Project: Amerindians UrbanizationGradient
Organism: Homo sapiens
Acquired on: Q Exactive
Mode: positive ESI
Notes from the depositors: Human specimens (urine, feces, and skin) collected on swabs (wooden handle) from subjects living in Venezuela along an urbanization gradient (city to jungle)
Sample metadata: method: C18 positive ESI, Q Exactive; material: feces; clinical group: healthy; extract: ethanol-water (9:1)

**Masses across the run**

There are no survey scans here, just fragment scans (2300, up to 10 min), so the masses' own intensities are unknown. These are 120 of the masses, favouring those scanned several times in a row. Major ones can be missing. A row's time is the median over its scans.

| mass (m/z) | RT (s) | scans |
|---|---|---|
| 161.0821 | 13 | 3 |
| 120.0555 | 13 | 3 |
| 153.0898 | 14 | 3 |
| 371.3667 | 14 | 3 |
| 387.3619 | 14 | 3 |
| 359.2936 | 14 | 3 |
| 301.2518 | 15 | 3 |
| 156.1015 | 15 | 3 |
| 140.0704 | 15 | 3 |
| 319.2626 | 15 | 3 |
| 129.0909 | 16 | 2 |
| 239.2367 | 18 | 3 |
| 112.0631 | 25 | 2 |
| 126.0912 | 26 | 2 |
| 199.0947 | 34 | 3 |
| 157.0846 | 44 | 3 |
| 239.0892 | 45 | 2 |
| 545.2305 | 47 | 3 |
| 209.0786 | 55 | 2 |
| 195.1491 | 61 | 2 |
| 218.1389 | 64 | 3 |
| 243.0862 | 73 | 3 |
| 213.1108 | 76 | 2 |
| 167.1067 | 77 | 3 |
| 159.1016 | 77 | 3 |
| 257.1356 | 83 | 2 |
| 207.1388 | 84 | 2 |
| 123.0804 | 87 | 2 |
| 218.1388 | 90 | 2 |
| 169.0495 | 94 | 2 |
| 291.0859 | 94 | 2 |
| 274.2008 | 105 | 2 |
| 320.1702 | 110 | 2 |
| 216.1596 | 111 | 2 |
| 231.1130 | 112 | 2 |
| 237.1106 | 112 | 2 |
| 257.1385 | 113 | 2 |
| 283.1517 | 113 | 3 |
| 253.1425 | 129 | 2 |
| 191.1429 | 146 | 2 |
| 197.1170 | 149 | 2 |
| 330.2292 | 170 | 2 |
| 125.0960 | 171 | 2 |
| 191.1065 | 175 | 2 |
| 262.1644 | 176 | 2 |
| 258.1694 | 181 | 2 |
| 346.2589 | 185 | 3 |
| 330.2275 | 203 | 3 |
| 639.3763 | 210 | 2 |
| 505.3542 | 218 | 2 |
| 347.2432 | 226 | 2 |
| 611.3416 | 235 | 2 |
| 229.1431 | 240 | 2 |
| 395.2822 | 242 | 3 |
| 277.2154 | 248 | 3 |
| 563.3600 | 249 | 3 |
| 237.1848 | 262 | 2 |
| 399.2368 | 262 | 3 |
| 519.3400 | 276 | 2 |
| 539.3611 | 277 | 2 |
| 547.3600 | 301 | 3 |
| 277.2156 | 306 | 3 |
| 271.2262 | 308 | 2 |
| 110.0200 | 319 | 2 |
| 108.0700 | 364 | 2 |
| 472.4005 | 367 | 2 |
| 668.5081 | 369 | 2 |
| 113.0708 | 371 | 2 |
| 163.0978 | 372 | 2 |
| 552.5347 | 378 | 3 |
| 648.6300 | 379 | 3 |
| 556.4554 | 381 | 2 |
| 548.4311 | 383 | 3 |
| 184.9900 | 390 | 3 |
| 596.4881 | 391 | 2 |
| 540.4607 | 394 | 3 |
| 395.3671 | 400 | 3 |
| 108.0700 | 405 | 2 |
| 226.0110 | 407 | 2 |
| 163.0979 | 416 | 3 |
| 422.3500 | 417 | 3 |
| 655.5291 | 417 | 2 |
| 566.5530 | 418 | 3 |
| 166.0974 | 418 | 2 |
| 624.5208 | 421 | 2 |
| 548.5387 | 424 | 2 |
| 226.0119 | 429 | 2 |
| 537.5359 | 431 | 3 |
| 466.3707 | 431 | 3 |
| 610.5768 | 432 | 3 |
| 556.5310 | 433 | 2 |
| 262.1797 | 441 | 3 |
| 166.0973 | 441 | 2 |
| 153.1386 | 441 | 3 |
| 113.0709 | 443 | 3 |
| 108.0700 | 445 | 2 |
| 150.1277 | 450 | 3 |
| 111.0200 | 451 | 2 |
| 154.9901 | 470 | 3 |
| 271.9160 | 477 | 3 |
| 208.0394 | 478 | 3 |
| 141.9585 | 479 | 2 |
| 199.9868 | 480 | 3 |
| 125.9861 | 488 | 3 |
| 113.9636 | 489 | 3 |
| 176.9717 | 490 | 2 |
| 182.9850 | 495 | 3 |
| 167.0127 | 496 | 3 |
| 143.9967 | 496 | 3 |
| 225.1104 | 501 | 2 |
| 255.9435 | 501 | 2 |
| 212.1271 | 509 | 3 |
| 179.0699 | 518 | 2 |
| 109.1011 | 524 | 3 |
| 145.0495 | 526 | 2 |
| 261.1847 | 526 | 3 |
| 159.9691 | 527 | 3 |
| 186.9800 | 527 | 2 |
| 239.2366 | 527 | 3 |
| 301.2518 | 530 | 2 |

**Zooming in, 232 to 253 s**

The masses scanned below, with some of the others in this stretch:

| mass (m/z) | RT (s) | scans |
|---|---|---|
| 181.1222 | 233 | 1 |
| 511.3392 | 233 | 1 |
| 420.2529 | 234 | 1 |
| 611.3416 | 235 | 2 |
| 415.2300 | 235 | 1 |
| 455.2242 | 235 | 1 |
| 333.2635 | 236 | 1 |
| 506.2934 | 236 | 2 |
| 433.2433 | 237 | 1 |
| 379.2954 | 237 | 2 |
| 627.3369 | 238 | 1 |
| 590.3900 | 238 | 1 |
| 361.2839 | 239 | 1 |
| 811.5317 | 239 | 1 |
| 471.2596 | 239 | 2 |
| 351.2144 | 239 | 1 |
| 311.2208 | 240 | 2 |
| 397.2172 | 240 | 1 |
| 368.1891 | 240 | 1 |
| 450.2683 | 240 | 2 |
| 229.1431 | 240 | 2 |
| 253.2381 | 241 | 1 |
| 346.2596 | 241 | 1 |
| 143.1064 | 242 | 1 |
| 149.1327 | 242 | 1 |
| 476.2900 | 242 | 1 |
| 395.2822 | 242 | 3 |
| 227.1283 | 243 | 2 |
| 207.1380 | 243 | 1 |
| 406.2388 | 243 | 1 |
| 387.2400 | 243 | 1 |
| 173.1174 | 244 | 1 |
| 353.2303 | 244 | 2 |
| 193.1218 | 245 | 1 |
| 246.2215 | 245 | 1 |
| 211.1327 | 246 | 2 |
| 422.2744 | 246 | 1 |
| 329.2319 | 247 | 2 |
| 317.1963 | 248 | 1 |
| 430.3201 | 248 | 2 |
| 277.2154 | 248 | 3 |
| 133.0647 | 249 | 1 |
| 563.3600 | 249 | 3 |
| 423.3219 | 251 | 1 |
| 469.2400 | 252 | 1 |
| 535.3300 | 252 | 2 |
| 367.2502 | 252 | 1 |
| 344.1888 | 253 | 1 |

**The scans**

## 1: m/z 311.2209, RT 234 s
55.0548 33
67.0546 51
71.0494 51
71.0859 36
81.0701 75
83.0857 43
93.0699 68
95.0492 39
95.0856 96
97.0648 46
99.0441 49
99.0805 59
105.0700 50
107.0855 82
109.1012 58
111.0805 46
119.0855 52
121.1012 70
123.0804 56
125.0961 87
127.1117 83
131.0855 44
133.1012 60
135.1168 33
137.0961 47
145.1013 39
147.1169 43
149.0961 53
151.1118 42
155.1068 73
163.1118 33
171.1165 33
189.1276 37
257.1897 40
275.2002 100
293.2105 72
Composition C18H31O4+; not identified further. (p = 1.00).
Peak assignments:
- 293.2105: C18H29O3+ (loss of H2O)
- 275.2002: C18H27O2+ (loss of 2 H2O)
- 257.1897: C18H25O+ (loss of 3 H2O)
- 171.1165: C13H15+
- 163.1118: C11H15O+
- 155.1068: C9H15O2+
- 151.1118: C10H15O+
- 149.0961: C10H13O+
- 147.1169: C11H15+
- 145.1013: C11H13+
- 137.0961: C9H13O+
- 135.1168: C10H15+
- 131.0855: C10H11+
- 127.1117: C8H15O+
- 119.0855: C9H11+
- 111.0805: C7H11O+
- 109.1012: C8H13+
- 107.0855: C8H11+
- 105.0700: C8H9+
- 99.0805: C6H11O+
- 99.0441: C5H7O2+
- 97.0648: C6H9O+
- 95.0856: C7H11+
- 95.0492: C6H7O+
- 93.0699: C7H9+
- 83.0857: C6H11+
- 81.0701: C6H9+
- 71.0859: C5H11+
- 71.0494: C4H7O+
- 67.0546: C5H7+
- 55.0548: C4H7+

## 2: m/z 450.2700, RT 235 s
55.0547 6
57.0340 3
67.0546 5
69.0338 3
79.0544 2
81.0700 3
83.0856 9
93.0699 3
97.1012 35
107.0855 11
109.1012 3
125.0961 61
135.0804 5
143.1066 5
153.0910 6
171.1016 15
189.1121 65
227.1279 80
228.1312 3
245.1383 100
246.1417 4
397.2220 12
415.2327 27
Best ion formula, uncertain: C21H40NO9+.
Peak assignments:
- 415.2327: C21H35O8+ (loss of H2O + NH3)
- 397.2220: C21H33O7+ (loss of 2 H2O + NH3)
- 245.1383: C12H21O5+
- 227.1279: C12H19O4+
- 189.1121: C9H17O4+
- 171.1016: C9H15O3+
- 153.0910: C9H13O2+
- 143.1066: C8H15O2+
- 135.0804: C9H11O+
- 107.0855: C8H11+
- 97.1012: C7H13+
- 83.0856: C6H11+
- 67.0546: C5H7+
- 55.0547: C4H7+

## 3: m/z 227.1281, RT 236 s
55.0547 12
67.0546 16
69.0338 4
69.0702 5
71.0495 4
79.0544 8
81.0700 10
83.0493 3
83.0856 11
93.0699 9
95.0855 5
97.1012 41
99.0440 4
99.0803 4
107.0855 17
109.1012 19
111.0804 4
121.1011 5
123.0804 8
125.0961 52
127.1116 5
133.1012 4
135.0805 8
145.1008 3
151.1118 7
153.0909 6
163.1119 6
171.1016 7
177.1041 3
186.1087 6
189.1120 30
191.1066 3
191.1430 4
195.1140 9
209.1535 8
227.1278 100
Composition C12H19O4+; not identified further. May be an in-source fragment. (p = 1.00).
Peak assignments:
- 227.1278: C12H19O4+ precursor
- 191.1066: C12H15O2+ (loss of 2 H2O)
- 189.1120: C9H17O4+ (loss of C3H2)
- 171.1016: C9H15O3+ (loss of C3H4O)
- 163.1119: C11H15O+ (loss of CH2O2 + H2O)
- 153.0909: C9H13O2+ (loss of C3H6O2)
- 151.1118: C10H15O+ (loss of C2H4O3)
- 145.1008: C11H13+
- 135.0805: C9H11O+ (loss of C3H8O3)
- 127.1116: C8H15O+
- 111.0804: C7H11O+
- 109.1012: C8H13+
- 107.0855: C8H11+
- 99.0803: C6H11O+
- 99.0440: C5H7O2+
- 97.1012: C7H13+
- 95.0855: C7H11+
- 93.0699: C7H9+
- 83.0856: C6H11+
- 83.0493: C5H7O+
- 81.0700: C6H9+
- 79.0544: C6H7+
- 71.0495: C4H7O+
- 69.0702: C5H9+
- 69.0338: C4H5O+
- 67.0546: C5H7+
- 55.0547: C4H7+

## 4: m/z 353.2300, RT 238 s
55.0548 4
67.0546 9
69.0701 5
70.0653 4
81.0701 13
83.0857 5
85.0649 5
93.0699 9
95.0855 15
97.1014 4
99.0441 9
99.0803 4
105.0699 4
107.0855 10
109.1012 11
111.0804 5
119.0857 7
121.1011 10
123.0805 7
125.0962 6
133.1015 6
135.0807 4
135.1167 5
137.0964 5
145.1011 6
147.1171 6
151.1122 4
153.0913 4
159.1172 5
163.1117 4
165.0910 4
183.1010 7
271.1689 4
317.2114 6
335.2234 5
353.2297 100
Low-mass fragments fit 159.1172 C12H15+, 151.1122 C10H15O+, 147.1171 C11H15+, 145.1011 C11H13+, 137.0964 C9H13O+, 135.1167 C10H15+, 119.0857 C9H11+, 109.1012 C8H13+, 107.0855 C8H11+, 105.0699 C8H9+, 97.1014 C7H13+, 95.0855 C7H11+, 93.0699 C7H9+, 83.0857 C6H11+, 81.0701 C6H9+, 70.0653 C4H8N+, 69.0701 C5H9+, 67.0546 C5H7+, 55.0548 C4H7+. Often a marker: 70.0653 (proline immonium); isomers are possible.

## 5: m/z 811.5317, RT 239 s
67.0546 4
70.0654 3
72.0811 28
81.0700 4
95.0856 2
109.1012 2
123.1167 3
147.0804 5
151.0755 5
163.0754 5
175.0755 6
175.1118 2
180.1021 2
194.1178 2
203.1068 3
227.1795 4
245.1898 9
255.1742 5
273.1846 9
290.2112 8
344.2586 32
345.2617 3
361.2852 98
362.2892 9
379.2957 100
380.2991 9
[2M+Na]+ of C23H38O5; a weak lead is Norcholic acid, CC(CC(=O)O)C1CCC2C3C(O)CC4CC(O)CCC4(C)C3CC(O)C12C or something close to it. This ion alone may not settle the call. (p = 0.64).
Peak assignments:
- 379.2957: C25H40NaO+
- 273.1846: C18H25O2+
- 255.1742: C18H23O+
- 245.1898: C17H25O+
- 175.0755: C11H11O2+
- 163.0754: C10H11O2+
- 151.0755: C9H11O2+
- 147.0804: C10H11O+
- 81.0700: C6H9+

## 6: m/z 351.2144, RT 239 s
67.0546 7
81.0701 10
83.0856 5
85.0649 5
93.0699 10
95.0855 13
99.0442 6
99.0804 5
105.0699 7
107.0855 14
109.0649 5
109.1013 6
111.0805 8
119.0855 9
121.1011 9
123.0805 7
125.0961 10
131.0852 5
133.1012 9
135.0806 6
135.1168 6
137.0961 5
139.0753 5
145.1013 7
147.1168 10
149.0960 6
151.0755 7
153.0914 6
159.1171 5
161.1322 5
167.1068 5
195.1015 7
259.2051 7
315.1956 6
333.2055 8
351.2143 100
Best ion formula, uncertain: C20H31O5+. A better scan would help confirm this. (p = 0.57).
Peak assignments:
- 351.2143: C20H31O5+ precursor
- 333.2055: C20H29O4+ (loss of H2O)
- 315.1956: C20H27O3+ (loss of 2 H2O)
- 259.2051: C18H27O+ (loss of C2H4O4)
- 195.1015: C11H15O3+
- 167.1068: C10H15O2+
- 161.1322: C12H17+
- 159.1171: C12H15+
- 153.0914: C9H13O2+
- 151.0755: C9H11O2+
- 149.0960: C10H13O+
- 147.1168: C11H15+
- 145.1013: C11H13+
- 139.0753: C8H11O2+
- 137.0961: C9H13O+
- 135.1168: C10H15+
- 135.0806: C9H11O+
- 131.0852: C10H11+
- 119.0855: C9H11+
- 111.0805: C7H11O+
- 109.1013: C8H13+
- 109.0649: C7H9O+
- 107.0855: C8H11+
- 105.0699: C8H9+
- 99.0804: C6H11O+
- 99.0442: C5H7O2+
- 95.0855: C7H11+
- 93.0699: C7H9+
- 85.0649: C5H9O+
- 83.0856: C6H11+
- 81.0701: C6H9+
- 67.0546: C5H7+
Ranked candidates for C20H30O5 [M+H]+:
- Chalcolactone, CC1CC(C)C(O)C(C)C(=O)CC(=O)OC(C)C(C)C=CC=CC1=O 0.22
- Kromycin, CCC1OC(=O)C(C)C(=O)C(C)=CC(C)CC(C)C(=O)C=CC1(C)O 0.04
- something else 0.74

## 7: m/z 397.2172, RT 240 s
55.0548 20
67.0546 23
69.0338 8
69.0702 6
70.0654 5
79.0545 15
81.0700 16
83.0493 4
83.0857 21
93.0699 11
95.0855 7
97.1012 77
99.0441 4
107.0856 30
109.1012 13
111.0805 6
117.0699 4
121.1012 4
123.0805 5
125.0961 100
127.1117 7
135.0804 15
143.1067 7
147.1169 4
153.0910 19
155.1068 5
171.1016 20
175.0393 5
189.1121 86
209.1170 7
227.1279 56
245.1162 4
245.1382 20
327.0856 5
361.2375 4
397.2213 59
Low-mass fragments fit 109.1012 C8H13+, 107.0856 C8H11+, 97.1012 C7H13+, 95.0855 C7H11+, 93.0699 C7H9+, 83.0857 C6H11+, 81.0700 C6H9+, 79.0545 C6H7+, 70.0654 C4H8N+, 69.0702 C5H9+, 69.0338 C4H5O+, 67.0546 C5H7+, 55.0548 C4H7+.

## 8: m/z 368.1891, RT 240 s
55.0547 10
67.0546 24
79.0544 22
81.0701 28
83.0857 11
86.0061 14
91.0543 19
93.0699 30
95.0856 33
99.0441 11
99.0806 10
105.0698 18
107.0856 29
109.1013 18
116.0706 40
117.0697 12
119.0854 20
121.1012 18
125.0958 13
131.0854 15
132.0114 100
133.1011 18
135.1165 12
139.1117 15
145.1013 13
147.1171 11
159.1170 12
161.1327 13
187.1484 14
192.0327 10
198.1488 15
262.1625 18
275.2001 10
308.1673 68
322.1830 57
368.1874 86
C19H30NO4S+; most likely C19H29NO4S as [M+H]+. No structure assigned. (p = 0.88).
Peak assignments:
- 368.1874: C19H30NO4S+ precursor
- 322.1830: C18H28NO2S+ (loss of CH2O2)
- 308.1673: C17H26NO2S+ (loss of C2H4O2)
- 275.2001: C18H27O2+ (loss of CH3NO2S)
- 262.1625: C16H24NS+
- 198.1488: C11H20NO2+
- 192.0327: C6H10NO4S+
- 187.1484: C14H19+
- 161.1327: C12H17+
- 159.1170: C12H15+
- 147.1171: C11H15+
- 145.1013: C11H13+
- 139.1117: C9H15O+
- 135.1165: C10H15+
- 132.0114: C4H6NO2S+
- 131.0854: C10H11+
- 119.0854: C9H11+
- 117.0697: C9H9+
- 116.0706: C5H10NO2+
- 109.1013: C8H13+
- 107.0856: C8H11+
- 105.0698: C8H9+
- 99.0806: C6H11O+
- 99.0441: C5H7O2+
- 95.0856: C7H11+
- 93.0699: C7H9+
- 91.0543: C7H7+
- 86.0061: C3H4NS+
- 83.0857: C6H11+
- 81.0701: C6H9+
- 79.0544: C6H7+
- 67.0546: C5H7+
- 55.0547: C4H7+

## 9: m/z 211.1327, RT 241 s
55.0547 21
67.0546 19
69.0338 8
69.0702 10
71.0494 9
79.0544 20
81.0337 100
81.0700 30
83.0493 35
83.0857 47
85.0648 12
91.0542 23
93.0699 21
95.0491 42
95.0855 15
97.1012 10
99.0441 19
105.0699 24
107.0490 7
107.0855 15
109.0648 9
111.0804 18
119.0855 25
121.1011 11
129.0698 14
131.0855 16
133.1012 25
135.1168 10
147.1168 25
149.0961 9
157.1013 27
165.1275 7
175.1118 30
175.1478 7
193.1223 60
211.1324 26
Composition C12H19O3+; not identified further. (p = 1.00).
Peak assignments:
- 211.1324: C12H19O3+ precursor
- 193.1223: C12H17O2+ (loss of H2O)
- 175.1118: C12H15O+ (loss of 2 H2O)
- 165.1275: C11H17O+ (loss of CH2O2)
- 157.1013: C12H13+ (loss of 3 H2O)
- 149.0961: C10H13O+ (loss of C2H6O2)
- 147.1168: C11H15+ (loss of CH2O2 + H2O)
- 135.1168: C10H15+ (loss of C2H4O3)
- 131.0855: C10H11+
- 129.0698: C10H9+
- 119.0855: C9H11+ (loss of C3H8O3)
- 111.0804: C7H11O+
- 109.0648: C7H9O+
- 107.0855: C8H11+
- 107.0490: C7H7O+
- 105.0699: C8H9+
- 99.0441: C5H7O2+
- 97.1012: C7H13+
- 95.0855: C7H11+
- 95.0491: C6H7O+
- 93.0699: C7H9+
- 91.0542: C7H7+
- 85.0648: C5H9O+
- 83.0857: C6H11+
- 83.0493: C5H7O+
- 81.0700: C6H9+
- 81.0337: C5H5O+
- 79.0544: C6H7+
- 71.0494: C4H7O+
- 69.0702: C5H9+
- 69.0338: C4H5O+
- 67.0546: C5H7+
- 55.0547: C4H7+

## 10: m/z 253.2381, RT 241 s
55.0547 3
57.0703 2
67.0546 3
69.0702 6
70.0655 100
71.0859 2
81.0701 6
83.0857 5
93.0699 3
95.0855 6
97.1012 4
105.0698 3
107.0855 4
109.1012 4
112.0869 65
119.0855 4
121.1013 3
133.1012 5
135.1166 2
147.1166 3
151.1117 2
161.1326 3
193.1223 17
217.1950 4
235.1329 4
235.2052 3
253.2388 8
Ranked ion formulas (unconfirmed): C14H29N4+, score 0.20. Low-mass fragments fit 70.0655 C4H8N+. Often a marker: 70.0655 (proline immonium); isomers are possible.

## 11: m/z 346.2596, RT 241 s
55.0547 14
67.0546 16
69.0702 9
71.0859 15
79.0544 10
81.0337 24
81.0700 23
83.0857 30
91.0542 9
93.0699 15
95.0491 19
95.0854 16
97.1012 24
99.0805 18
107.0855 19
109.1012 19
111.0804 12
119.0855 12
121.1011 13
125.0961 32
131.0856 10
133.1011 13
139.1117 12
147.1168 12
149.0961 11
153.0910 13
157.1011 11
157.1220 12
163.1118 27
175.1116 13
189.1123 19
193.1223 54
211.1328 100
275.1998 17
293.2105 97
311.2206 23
C18H36NO5+; most likely C18H32O5 as [M+NH4]+. No structure assigned. (p = 0.99).
Peak assignments:
- 311.2206: C18H31O4+ (loss of H2O + NH3)
- 293.2105: C18H29O3+ (loss of 2 H2O + NH3)
- 275.1998: C18H27O2+
- 189.1123: C9H17O4+
- 175.1116: C12H15O+
- 163.1118: C11H15O+
- 157.1220: C9H17O2+
- 157.1011: C12H13+
- 153.0910: C9H13O2+
- 149.0961: C10H13O+
- 147.1168: C11H15+
- 139.1117: C9H15O+
- 131.0856: C10H11+
- 119.0855: C9H11+
- 111.0804: C7H11O+
- 109.1012: C8H13+
- 107.0855: C8H11+
- 99.0805: C6H11O+
- 97.1012: C7H13+
- 95.0854: C7H11+
- 95.0491: C6H7O+
- 93.0699: C7H9+
- 91.0542: C7H7+
- 83.0857: C6H11+
- 81.0700: C6H9+
- 81.0337: C5H5O+
- 79.0544: C6H7+
- 71.0859: C5H11+
- 69.0702: C5H9+
- 67.0546: C5H7+
- 55.0547: C4H7+

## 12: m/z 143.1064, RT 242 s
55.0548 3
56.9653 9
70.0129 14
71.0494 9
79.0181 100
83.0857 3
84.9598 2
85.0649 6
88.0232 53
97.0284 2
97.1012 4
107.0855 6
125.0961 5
C8H15O2+; most likely C8H14O2 as [M+H]+. No structure assigned. Some main peaks are unassigned, so the spectrum may be mixed.

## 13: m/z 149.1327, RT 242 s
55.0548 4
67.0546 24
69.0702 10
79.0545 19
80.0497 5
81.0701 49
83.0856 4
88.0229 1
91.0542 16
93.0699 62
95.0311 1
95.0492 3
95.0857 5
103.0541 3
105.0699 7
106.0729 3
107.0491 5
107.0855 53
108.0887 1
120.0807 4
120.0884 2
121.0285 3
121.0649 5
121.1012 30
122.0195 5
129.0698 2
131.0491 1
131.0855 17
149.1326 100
Composition C11H17+; not identified further. (p = 1.00).
Peak assignments:
- 149.1326: C11H17+ precursor
- 107.0855: C8H11+ (loss of C3H6)
- 105.0699: C8H9+ (loss of C3H8)
- 95.0857: C7H11+ (loss of C4H6)
- 93.0699: C7H9+ (loss of C4H8)
- 91.0542: C7H7+ (loss of C4H10)
- 83.0856: C6H11+ (loss of C5H6)
- 81.0701: C6H9+ (loss of C5H8)
- 79.0545: C6H7+ (loss of C5H10)
- 69.0702: C5H9+ (loss of C6H8)
- 67.0546: C5H7+ (loss of C6H10)
- 55.0548: C4H7+ (loss of C7H10)

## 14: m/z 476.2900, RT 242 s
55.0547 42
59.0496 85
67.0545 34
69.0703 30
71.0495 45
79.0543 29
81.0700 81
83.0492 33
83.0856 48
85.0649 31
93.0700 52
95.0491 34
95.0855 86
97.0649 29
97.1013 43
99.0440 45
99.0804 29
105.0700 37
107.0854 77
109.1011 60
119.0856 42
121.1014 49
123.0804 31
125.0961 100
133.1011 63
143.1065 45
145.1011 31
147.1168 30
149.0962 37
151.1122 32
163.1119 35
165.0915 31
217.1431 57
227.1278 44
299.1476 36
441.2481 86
Low-mass fragments fit 151.1122 C10H15O+, 147.1168 C11H15+, 145.1011 C11H13+, 119.0856 C9H11+, 109.1011 C8H13+, 107.0854 C8H11+, 105.0700 C8H9+, 97.1013 C7H13+, 95.0855 C7H11+, 93.0700 C7H9+, 83.0856 C6H11+, 81.0700 C6H9+, 79.0543 C6H7+, 71.0495 C4H7O+, 69.0703 C5H9+, 67.0545 C5H7+, 59.0496 C3H7O+, 55.0547 C4H7+.

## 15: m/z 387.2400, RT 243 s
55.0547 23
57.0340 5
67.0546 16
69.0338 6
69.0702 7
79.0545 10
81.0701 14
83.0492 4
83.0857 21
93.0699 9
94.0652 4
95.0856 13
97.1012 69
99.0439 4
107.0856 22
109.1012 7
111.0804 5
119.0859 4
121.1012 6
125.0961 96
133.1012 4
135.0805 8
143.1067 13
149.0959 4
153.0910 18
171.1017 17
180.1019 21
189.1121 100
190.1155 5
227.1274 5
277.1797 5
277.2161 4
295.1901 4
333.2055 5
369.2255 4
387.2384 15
Composition C20H35O7+; not identified further. (p = 1.00).
Peak assignments:
- 387.2384: C20H35O7+ precursor
- 369.2255: C20H33O6+ (loss of H2O)
- 333.2055: C20H29O4+ (loss of 3 H2O)
- 295.1901: C17H27O4+ (loss of C3H8O3)
- 277.1797: C17H25O3+
- 227.1274: C12H19O4+
- 189.1121: C9H17O4+
- 171.1017: C9H15O3+
- 153.0910: C9H13O2+
- 149.0959: C10H13O+
- 143.1067: C8H15O2+
- 135.0805: C9H11O+
- 111.0804: C7H11O+
- 109.1012: C8H13+
- 107.0856: C8H11+
- 99.0439: C5H7O2+
- 97.1012: C7H13+
- 95.0856: C7H11+
- 93.0699: C7H9+
- 83.0857: C6H11+
- 81.0701: C6H9+
- 79.0545: C6H7+
- 69.0702: C5H9+
- 69.0338: C4H5O+
- 67.0546: C5H7+
- 57.0340: C3H5O+
- 55.0547: C4H7+

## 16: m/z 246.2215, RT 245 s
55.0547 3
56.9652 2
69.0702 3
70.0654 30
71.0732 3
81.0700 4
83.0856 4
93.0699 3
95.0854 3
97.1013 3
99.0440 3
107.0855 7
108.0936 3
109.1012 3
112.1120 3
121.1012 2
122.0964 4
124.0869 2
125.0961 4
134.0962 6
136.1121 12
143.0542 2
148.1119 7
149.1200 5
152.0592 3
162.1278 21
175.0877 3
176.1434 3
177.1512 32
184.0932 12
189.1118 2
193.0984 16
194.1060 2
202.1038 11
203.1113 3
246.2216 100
C17H28N+; most likely C17H27N as [M+H]+. No structure assigned. (p = 0.72).
Peak assignments:
- 246.2216: C17H28N+ precursor
- 177.1512: C12H19N+•
- 176.1434: C12H18N+ (loss of C5H10)
- 162.1278: C11H16N+ (loss of C6H12)
- 149.1200: C10H15N+•
- 148.1119: C10H14N+ (loss of C7H14)
- 136.1121: C9H14N+
- 134.0962: C9H12N+
- 122.0964: C8H12N+
- 112.1120: C7H14N+
- 109.1012: C8H13+
- 107.0855: C8H11+
- 97.1013: C7H13+
- 95.0854: C7H11+
- 93.0699: C7H9+
- 83.0856: C6H11+
- 81.0700: C6H9+
- 70.0654: C4H8N+
- 69.0702: C5H9+
- 55.0547: C4H7+

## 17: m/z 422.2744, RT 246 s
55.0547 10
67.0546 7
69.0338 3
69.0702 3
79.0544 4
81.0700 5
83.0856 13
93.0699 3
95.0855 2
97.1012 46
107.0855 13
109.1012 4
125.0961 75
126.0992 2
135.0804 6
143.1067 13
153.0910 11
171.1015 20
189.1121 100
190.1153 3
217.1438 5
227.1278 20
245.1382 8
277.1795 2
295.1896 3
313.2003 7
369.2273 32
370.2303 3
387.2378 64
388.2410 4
C20H40NO8+; most likely C20H36O8 as [M+NH4]+. No structure assigned. (p = 0.99).
Peak assignments:
- 387.2378: C20H35O7+ (loss of H2O + NH3)
- 369.2273: C20H33O6+ (loss of 2 H2O + NH3)
- 313.2003: C17H29O5+
- 245.1382: C12H21O5+
- 227.1278: C12H19O4+
- 217.1438: C11H21O4+
- 189.1121: C9H17O4+
- 171.1015: C9H15O3+
- 153.0910: C9H13O2+
- 143.1067: C8H15O2+
- 135.0804: C9H11O+
- 107.0855: C8H11+
- 97.1012: C7H13+
- 83.0856: C6H11+
- 81.0700: C6H9+
- 79.0544: C6H7+
- 67.0546: C5H7+
- 55.0547: C4H7+

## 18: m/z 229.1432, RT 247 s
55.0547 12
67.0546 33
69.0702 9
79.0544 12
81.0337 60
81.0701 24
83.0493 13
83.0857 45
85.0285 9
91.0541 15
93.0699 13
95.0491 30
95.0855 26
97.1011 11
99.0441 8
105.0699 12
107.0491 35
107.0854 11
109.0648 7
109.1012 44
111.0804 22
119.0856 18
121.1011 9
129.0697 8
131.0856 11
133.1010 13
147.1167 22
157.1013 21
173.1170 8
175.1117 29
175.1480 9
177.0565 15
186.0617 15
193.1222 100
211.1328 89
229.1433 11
Composition C12H21O4+; not identified further. (p = 1.00).
Peak assignments:
- 229.1433: C12H21O4+ precursor
- 211.1328: C12H19O3+ (loss of H2O)
- 193.1222: C12H17O2+ (loss of 2 H2O)
- 175.1117: C12H15O+ (loss of 3 H2O)
- 173.1170: C9H17O3+ (loss of C3H4O)
- 157.1013: C12H13+
- 147.1167: C11H15+
- 131.0856: C10H11+
- 129.0697: C10H9+
- 119.0856: C9H11+
- 111.0804: C7H11O+
- 109.1012: C8H13+
- 109.0648: C7H9O+
- 107.0854: C8H11+
- 107.0491: C7H7O+
- 105.0699: C8H9+
- 99.0441: C5H7O2+
- 97.1011: C7H13+
- 95.0855: C7H11+
- 95.0491: C6H7O+
- 93.0699: C7H9+
- 91.0541: C7H7+
- 85.0285: C4H5O2+
- 83.0857: C6H11+
- 83.0493: C5H7O+
- 81.0701: C6H9+
- 81.0337: C5H5O+
- 79.0544: C6H7+
- 69.0702: C5H9+
- 67.0546: C5H7+
- 55.0547: C4H7+

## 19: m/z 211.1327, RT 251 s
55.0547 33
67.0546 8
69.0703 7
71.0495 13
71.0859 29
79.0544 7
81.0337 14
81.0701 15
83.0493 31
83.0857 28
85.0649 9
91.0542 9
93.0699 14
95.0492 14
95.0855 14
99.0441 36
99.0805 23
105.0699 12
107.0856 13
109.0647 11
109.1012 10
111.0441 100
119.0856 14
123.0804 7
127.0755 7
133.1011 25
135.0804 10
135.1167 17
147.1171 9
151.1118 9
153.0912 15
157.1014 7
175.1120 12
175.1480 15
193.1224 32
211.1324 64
Composition C12H19O3+; not identified further. (p = 1.00).
Peak assignments:
- 211.1324: C12H19O3+ precursor
- 193.1224: C12H17O2+ (loss of H2O)
- 175.1120: C12H15O+ (loss of 2 H2O)
- 157.1014: C12H13+ (loss of 3 H2O)
- 153.0912: C9H13O2+ (loss of C3H6O)
- 151.1118: C10H15O+ (loss of C2H4O2)
- 147.1171: C11H15+ (loss of CH2O2 + H2O)
- 135.1167: C10H15+ (loss of C2H4O3)
- 135.0804: C9H11O+ (loss of C3H8O2)
- 127.0755: C7H11O2+ (loss of C5H8O)
- 119.0856: C9H11+ (loss of C3H8O3)
- 111.0441: C6H7O2+
- 109.1012: C8H13+
- 109.0647: C7H9O+
- 107.0856: C8H11+
- 105.0699: C8H9+
- 99.0805: C6H11O+
- 99.0441: C5H7O2+
- 95.0855: C7H11+
- 95.0492: C6H7O+
- 93.0699: C7H9+
- 91.0542: C7H7+
- 85.0649: C5H9O+
- 83.0857: C6H11+
- 83.0493: C5H7O+
- 81.0701: C6H9+
- 81.0337: C5H5O+
- 79.0544: C6H7+
- 71.0859: C5H11+
- 71.0495: C4H7O+
- 69.0703: C5H9+
- 67.0546: C5H7+
- 55.0547: C4H7+

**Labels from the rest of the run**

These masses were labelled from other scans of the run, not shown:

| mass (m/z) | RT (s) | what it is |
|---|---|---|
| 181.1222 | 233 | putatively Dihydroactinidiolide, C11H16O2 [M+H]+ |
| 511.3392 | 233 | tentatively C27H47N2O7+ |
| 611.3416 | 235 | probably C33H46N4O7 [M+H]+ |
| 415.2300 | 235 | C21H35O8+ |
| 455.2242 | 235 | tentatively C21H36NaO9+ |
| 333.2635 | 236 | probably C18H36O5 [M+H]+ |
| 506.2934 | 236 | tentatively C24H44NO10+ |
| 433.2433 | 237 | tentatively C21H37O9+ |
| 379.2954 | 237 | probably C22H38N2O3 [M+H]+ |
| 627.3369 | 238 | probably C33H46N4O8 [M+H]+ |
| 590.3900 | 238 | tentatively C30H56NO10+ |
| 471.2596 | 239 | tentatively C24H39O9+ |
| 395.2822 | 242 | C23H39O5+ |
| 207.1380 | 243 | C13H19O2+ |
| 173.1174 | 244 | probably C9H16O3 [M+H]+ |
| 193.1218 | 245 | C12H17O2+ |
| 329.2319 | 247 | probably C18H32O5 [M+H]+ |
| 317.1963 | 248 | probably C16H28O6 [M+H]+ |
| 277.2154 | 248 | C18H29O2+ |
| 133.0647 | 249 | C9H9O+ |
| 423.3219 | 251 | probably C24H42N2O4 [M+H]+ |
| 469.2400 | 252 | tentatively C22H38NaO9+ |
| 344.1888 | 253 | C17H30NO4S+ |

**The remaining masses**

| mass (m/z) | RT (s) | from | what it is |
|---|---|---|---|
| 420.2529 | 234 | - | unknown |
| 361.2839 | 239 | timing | probably [M+H-H2O]+ of the molecule that gives 379.2954 (C22H38N2O3) |
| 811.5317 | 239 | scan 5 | tentatively Norcholic acid or an isomer, C23H38O5 [2M+Na]+ |
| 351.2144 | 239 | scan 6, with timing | tentatively C20H31O5+, though it may just be [M+Na]+ of the molecule that gives 346.2596 (C18H32O5) |
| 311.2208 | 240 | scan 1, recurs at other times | C18H31O4+ (perhaps background, or a peak's tail) |
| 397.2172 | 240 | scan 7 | unknown |
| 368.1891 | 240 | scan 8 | probably C19H29NO4S [M+H]+ |
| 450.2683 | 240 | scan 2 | tentatively C21H40NO9+ |
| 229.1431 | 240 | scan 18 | C12H21O4+ |
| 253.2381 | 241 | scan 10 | unknown |
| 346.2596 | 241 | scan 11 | probably C18H32O5 [M+NH4]+ |
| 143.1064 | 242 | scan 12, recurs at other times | probably C8H14O2 [M+H]+ (the spectrum may be mixed) (perhaps background, or a peak's tail) |
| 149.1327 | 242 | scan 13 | C11H17+ |
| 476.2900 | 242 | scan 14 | unknown |
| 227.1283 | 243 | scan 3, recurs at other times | C12H19O4+ (perhaps background, or a peak's tail) |
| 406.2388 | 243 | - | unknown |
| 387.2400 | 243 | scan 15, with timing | probably [M+H-H2O]+ of the molecule that gives 422.2744 (C20H36O8) |
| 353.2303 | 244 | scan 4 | unknown |
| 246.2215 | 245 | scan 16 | probably C17H27N [M+H]+ |
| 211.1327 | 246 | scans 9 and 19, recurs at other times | C12H19O3+ (perhaps background, or a peak's tail) |
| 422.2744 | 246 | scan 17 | probably C20H36O8 [M+NH4]+ |
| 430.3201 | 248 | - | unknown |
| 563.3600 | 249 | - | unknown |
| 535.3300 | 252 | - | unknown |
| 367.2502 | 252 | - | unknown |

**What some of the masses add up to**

- At 237 s, 2 masses probably come from one molecule, C22H38N2O3: 379.2954 [M+H]+ and 361.2839 [M+H-H2O]+.
- At 246 s, 2 masses probably come from one molecule, C20H36O8: 422.2744 [M+NH4]+ and 387.2400 [M+H-H2O]+.